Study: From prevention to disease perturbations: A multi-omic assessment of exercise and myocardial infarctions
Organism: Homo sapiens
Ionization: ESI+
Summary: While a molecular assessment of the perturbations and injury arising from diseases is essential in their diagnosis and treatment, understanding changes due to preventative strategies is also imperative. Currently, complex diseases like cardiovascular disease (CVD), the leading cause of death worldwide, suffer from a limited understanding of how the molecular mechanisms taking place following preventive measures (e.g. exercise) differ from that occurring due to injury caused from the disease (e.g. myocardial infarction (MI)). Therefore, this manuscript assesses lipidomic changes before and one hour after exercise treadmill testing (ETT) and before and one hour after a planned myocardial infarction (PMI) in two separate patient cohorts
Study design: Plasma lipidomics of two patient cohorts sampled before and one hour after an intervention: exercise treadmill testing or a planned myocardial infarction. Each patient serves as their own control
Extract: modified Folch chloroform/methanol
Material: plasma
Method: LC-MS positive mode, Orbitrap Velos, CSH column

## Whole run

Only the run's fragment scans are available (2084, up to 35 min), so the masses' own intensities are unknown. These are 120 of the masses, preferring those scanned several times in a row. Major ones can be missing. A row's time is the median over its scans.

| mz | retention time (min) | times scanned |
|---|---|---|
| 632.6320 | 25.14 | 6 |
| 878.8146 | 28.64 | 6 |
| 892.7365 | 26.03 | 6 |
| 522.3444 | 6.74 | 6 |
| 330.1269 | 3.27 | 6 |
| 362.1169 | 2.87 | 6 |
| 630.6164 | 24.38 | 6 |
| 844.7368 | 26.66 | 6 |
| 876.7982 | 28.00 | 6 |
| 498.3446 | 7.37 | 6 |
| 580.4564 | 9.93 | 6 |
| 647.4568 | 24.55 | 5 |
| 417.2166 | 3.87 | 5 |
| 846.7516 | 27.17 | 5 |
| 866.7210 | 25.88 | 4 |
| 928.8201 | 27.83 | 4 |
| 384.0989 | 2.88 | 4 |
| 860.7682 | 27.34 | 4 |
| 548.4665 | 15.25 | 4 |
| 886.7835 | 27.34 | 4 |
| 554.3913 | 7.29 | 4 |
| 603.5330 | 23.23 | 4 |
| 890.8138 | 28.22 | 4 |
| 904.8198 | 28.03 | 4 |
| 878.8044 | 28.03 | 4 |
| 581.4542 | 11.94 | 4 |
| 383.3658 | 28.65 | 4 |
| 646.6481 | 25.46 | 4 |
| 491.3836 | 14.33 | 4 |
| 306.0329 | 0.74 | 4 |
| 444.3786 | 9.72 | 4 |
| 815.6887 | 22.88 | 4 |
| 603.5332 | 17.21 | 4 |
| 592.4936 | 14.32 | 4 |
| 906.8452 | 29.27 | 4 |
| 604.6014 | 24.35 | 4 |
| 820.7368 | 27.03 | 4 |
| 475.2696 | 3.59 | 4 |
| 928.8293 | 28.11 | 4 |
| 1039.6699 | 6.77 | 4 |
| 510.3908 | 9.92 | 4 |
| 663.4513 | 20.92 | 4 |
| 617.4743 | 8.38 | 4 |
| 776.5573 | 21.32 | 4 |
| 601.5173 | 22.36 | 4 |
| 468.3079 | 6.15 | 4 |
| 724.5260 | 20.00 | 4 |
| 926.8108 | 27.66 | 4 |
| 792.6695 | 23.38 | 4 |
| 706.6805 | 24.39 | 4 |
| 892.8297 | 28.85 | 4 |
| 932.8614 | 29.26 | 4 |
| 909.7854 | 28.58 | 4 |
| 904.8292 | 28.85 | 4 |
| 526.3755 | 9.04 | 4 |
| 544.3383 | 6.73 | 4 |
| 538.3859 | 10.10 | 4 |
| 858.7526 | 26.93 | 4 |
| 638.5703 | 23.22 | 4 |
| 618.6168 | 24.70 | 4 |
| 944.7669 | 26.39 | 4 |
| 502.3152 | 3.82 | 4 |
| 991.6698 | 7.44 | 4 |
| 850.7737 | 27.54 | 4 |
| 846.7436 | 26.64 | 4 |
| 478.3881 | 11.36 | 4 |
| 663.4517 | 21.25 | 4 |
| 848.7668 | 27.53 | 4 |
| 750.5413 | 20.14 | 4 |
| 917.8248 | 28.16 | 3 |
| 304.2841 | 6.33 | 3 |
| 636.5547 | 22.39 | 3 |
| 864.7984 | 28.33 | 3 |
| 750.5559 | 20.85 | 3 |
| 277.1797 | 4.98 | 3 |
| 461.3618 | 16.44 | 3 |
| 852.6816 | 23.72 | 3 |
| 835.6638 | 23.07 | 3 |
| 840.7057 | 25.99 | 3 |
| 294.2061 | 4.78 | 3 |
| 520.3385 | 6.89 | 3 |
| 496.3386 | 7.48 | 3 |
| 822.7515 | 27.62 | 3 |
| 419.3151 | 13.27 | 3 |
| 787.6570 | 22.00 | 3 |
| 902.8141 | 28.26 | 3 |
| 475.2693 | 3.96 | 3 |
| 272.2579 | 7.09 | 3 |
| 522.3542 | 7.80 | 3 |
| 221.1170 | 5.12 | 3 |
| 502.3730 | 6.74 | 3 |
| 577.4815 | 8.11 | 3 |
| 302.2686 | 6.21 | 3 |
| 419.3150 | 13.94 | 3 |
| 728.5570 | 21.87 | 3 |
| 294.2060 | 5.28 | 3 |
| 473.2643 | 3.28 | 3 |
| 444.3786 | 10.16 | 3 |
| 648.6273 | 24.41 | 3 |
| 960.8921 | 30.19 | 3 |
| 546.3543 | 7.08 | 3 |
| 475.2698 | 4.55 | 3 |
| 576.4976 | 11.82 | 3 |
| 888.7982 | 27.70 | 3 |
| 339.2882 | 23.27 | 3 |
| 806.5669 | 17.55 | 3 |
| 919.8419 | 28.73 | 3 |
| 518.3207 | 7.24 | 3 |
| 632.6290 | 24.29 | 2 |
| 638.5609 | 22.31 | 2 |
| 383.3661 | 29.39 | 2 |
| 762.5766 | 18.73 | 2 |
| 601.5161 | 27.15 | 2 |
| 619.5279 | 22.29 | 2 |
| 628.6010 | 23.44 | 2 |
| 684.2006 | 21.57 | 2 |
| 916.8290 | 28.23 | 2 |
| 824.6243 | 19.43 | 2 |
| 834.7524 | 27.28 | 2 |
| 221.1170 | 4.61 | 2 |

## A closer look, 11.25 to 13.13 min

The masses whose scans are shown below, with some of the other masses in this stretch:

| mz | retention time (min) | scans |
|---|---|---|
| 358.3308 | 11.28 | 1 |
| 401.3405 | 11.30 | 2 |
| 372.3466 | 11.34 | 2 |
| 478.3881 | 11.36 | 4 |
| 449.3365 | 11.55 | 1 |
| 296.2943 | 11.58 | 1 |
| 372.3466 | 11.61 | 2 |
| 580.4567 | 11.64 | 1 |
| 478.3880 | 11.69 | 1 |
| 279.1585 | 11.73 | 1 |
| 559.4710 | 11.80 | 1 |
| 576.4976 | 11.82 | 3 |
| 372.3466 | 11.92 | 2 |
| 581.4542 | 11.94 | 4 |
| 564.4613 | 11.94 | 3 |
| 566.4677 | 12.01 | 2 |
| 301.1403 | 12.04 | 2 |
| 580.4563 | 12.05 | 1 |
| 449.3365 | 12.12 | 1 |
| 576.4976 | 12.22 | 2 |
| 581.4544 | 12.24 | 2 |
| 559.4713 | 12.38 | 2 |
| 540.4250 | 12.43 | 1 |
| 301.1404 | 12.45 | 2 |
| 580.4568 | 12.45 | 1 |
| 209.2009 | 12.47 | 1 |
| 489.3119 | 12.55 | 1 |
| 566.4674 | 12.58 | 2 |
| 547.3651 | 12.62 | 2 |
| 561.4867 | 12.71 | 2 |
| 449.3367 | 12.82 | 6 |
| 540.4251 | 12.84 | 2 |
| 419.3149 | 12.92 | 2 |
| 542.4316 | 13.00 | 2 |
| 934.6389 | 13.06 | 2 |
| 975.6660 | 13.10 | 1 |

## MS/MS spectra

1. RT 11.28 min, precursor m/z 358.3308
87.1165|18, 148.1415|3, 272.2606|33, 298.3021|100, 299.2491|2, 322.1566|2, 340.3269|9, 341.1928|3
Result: Tentative composition C21H44NO3+. Much of the strong signal is not assigned to this ion.

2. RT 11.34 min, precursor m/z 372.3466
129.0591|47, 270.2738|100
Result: Composition C22H46NO3+; not identified further. A better scan would help confirm this. Much of the strong signal is not assigned to this ion.

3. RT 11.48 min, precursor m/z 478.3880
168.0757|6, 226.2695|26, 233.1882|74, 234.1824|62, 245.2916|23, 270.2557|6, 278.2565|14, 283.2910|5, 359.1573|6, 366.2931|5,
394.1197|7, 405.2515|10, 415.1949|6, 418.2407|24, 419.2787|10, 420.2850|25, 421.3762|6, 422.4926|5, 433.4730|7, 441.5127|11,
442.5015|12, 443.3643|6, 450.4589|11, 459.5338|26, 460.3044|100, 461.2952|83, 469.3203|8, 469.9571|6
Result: Tentative composition C29H52NO4+. A better scan would help confirm this. Much of the strong signal is not assigned to this ion.

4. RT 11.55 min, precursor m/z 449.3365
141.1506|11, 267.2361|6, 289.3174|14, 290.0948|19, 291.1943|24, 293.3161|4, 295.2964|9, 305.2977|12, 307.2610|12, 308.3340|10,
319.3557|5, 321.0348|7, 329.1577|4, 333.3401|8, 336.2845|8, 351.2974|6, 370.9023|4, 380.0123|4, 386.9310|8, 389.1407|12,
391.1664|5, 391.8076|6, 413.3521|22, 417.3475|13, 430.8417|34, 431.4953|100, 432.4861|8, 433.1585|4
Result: Tentative composition C26H45N2O4+. A better scan would help confirm this. Much of the strong signal is not assigned to this ion.

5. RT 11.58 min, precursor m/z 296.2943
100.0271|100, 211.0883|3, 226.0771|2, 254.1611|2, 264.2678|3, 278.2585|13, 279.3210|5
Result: Tentative composition C19H38NO+. A better scan would help confirm this.

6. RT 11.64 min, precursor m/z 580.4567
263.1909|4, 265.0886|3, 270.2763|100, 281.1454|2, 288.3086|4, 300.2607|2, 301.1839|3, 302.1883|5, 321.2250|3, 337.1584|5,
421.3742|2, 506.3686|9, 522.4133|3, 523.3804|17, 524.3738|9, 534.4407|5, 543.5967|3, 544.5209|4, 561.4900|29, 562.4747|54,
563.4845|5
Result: Tentative composition C34H62NO6+. A better scan would help confirm this. Much of the strong signal is not assigned to this ion.

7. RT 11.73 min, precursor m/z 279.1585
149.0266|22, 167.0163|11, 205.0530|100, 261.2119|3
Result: Tentative composition C16H23O4+. A better scan would help confirm this. Much of the strong signal is not assigned to this ion.

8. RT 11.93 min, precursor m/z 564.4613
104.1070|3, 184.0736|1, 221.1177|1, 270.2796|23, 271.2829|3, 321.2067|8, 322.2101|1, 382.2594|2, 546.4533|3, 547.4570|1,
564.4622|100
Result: Level 4: C34H61NO5 | [M+H]+.
Assigned peaks:
  m/z 104.1070 C5H14NO+
  m/z 270.2796 C17H36NO+
  m/z 321.2067 C19H29O4+
  m/z 382.2594 C21H36NO5+
  m/z 546.4533 C34H60NO4+ (loss of H2O)
  m/z 564.4622 C34H62NO5+ (precursor)

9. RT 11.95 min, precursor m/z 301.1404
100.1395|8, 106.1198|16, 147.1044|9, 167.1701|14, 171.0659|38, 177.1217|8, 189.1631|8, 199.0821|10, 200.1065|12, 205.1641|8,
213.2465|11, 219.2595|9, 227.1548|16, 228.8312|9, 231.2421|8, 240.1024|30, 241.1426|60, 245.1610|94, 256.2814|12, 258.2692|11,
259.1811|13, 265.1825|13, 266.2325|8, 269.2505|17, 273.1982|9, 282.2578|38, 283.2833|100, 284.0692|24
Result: Composition C16H22NaO4+; not identified further. A better scan would help confirm this.

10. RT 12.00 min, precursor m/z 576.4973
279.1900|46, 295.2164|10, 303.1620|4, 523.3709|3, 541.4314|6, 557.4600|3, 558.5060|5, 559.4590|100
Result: Tentative composition C36H66NO4+. A better scan would help confirm this.

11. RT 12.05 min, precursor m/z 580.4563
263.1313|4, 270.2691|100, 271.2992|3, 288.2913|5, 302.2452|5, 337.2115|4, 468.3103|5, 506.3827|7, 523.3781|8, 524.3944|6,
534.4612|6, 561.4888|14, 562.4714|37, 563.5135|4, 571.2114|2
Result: Tentative composition C34H62NO6+. A better scan would help confirm this. Much of the strong signal is not assigned to this ion.

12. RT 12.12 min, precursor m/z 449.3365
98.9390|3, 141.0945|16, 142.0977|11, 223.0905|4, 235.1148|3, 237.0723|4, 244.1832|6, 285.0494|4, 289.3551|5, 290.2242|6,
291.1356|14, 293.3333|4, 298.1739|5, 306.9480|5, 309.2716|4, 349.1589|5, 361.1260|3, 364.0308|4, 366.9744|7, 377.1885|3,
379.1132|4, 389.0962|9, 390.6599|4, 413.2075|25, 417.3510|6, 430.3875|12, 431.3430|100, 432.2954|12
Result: Tentative composition C26H45N2O4+. A better scan would help confirm this. Much of the strong signal is not assigned to this ion.

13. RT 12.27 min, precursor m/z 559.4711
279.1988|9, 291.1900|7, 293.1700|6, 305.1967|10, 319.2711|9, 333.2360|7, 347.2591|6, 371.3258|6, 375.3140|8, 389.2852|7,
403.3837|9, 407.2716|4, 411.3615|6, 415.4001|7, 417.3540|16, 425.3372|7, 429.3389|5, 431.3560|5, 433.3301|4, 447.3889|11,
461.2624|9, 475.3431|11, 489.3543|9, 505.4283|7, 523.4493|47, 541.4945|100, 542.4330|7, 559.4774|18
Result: Tentative composition C36H63O4+. Another ion of the same compound would help confirm this. Much of the strong signal is not assigned to this ion.

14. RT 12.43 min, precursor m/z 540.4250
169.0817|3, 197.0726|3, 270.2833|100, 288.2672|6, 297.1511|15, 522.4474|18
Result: Composition C31H58NO6+; not identified further. A better scan would help confirm this. Much of the strong signal is not assigned to this ion.

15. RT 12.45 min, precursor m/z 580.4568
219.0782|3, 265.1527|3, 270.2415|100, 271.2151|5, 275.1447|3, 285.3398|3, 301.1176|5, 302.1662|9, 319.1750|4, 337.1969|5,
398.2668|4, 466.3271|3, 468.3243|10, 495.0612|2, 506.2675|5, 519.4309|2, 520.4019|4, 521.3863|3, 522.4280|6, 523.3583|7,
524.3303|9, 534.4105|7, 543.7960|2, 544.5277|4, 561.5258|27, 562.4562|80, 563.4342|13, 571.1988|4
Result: Tentative composition C34H62NO6+. A better scan would help confirm this.

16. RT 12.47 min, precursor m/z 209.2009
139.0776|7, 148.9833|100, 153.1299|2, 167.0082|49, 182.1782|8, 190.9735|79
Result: Likely siloxane background ion. A better scan would help confirm this.

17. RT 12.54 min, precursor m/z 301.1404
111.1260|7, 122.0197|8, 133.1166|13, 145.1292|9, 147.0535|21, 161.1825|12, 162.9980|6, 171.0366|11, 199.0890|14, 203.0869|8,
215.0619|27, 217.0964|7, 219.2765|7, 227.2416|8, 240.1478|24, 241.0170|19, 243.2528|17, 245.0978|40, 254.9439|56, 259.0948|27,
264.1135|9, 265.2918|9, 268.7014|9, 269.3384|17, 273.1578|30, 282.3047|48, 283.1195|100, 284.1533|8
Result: Tentative composition C16H22NaO4+. A better scan would help confirm this.

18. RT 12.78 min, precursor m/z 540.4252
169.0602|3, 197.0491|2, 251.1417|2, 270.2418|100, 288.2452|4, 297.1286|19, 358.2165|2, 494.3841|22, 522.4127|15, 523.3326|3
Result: Composition C31H58NO6+; not identified further.
Assigned peaks:
  m/z 270.2418 C16H32NO2+
  m/z 494.3841 C29H52NO5+ (loss of C2H6O)
  m/z 522.4127 C31H56NO5+ (loss of H2O)

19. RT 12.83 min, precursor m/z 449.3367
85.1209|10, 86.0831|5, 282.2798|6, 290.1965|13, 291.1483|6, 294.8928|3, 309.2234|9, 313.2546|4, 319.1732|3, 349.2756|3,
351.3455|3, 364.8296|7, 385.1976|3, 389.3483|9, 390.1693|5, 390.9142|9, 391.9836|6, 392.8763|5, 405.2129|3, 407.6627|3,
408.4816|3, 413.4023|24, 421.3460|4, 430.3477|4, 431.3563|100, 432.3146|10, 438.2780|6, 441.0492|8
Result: Tentative composition C26H45N2O4+. A better scan would help confirm this. Much of the strong signal is not assigned to this ion.

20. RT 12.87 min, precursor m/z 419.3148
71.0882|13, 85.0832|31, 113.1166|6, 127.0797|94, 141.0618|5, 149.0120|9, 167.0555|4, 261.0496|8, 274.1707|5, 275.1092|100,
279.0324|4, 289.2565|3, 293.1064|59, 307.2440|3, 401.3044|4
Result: Tentative composition C26H43O4+. A better scan would help confirm this. Much of the strong signal is not assigned to this ion.

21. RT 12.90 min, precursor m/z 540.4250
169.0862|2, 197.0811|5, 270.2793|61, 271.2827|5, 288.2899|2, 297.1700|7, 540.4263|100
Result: Tentative composition C31H58NO6+. A better scan would help confirm this.
Assigned peaks:
  m/z 197.0811 C10H13O4+
  m/z 270.2793 C17H36NO+
  m/z 297.1700 C16H25O5+
  m/z 540.4263 C31H58NO6+ (precursor)

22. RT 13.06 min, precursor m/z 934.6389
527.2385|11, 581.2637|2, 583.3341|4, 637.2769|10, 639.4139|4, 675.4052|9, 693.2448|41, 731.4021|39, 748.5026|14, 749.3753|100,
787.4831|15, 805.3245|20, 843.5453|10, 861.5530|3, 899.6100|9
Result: Tentative composition C56H88NO10+. A better scan would help confirm this. Much of the strong signal is not assigned to this ion.

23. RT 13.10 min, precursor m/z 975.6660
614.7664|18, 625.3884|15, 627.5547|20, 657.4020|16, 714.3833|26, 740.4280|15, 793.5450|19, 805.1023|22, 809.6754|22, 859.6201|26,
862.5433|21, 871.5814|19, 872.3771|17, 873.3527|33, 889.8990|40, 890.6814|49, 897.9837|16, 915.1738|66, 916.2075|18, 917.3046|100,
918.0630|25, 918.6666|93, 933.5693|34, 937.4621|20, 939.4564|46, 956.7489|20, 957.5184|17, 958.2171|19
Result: Tentative composition C58H91N2O10+. Another ion of the same compound would help confirm this. Much of the strong signal is not assigned to this ion.

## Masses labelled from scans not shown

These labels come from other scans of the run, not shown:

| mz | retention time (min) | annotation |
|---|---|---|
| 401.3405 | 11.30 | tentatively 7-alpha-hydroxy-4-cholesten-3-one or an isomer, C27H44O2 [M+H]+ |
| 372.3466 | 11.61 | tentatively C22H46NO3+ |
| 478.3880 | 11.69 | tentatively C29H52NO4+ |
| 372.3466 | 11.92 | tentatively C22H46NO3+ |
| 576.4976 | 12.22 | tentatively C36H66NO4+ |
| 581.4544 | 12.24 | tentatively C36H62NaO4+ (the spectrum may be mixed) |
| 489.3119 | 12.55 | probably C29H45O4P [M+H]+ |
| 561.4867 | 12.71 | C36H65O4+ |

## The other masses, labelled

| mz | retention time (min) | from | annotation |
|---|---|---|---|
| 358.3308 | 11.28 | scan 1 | tentatively C21H44NO3+ (the spectrum may be mixed) |
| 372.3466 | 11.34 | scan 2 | probably C22H46NO3+ (the spectrum may be mixed) |
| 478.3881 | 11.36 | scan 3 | tentatively C29H52NO4+ (the spectrum may be mixed) |
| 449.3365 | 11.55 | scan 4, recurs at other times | tentatively C26H45N2O4+ (the spectrum may be mixed) (perhaps background, or a peak's tail) |
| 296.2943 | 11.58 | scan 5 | tentatively C19H38NO+ |
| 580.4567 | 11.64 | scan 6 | tentatively C34H62NO6+ (the spectrum may be mixed) |
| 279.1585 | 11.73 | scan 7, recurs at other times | tentatively C16H23O4+ (the spectrum may be mixed) (perhaps background, or a peak's tail) |
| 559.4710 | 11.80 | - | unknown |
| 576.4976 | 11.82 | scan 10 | tentatively C36H66NO4+ |
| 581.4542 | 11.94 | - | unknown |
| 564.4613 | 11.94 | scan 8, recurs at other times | probably C34H61NO5 [M+H]+ (perhaps background, or a peak's tail) |
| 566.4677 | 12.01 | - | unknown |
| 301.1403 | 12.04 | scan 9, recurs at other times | probably C16H22NaO4+ (perhaps background, or a peak's tail) |
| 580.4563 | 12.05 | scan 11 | tentatively C34H62NO6+ (the spectrum may be mixed) |
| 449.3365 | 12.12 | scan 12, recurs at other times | tentatively C26H45N2O4+ (the spectrum may be mixed) (perhaps background, or a peak's tail) |
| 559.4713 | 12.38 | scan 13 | tentatively C36H63O4+ (the spectrum may be mixed) |
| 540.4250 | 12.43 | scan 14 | probably C31H58NO6+ (the spectrum may be mixed) |
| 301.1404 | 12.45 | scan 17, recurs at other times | tentatively C16H22NaO4+ (perhaps background, or a peak's tail) |
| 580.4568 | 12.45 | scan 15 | tentatively C34H62NO6+ |
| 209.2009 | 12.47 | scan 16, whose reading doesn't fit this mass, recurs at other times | unknown (perhaps background, or a peak's tail) |
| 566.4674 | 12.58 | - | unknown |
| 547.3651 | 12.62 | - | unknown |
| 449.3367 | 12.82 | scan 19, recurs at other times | tentatively C26H45N2O4+ (the spectrum may be mixed) (perhaps background, or a peak's tail) |
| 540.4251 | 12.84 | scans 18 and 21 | C31H58NO6+ |
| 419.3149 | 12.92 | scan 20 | tentatively C26H43O4+ (the spectrum may be mixed) |
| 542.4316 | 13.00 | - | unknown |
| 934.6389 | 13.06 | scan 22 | tentatively C56H88NO10+ (the spectrum may be mixed) |
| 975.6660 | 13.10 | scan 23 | tentatively C58H91N2O10+ (the spectrum may be mixed) |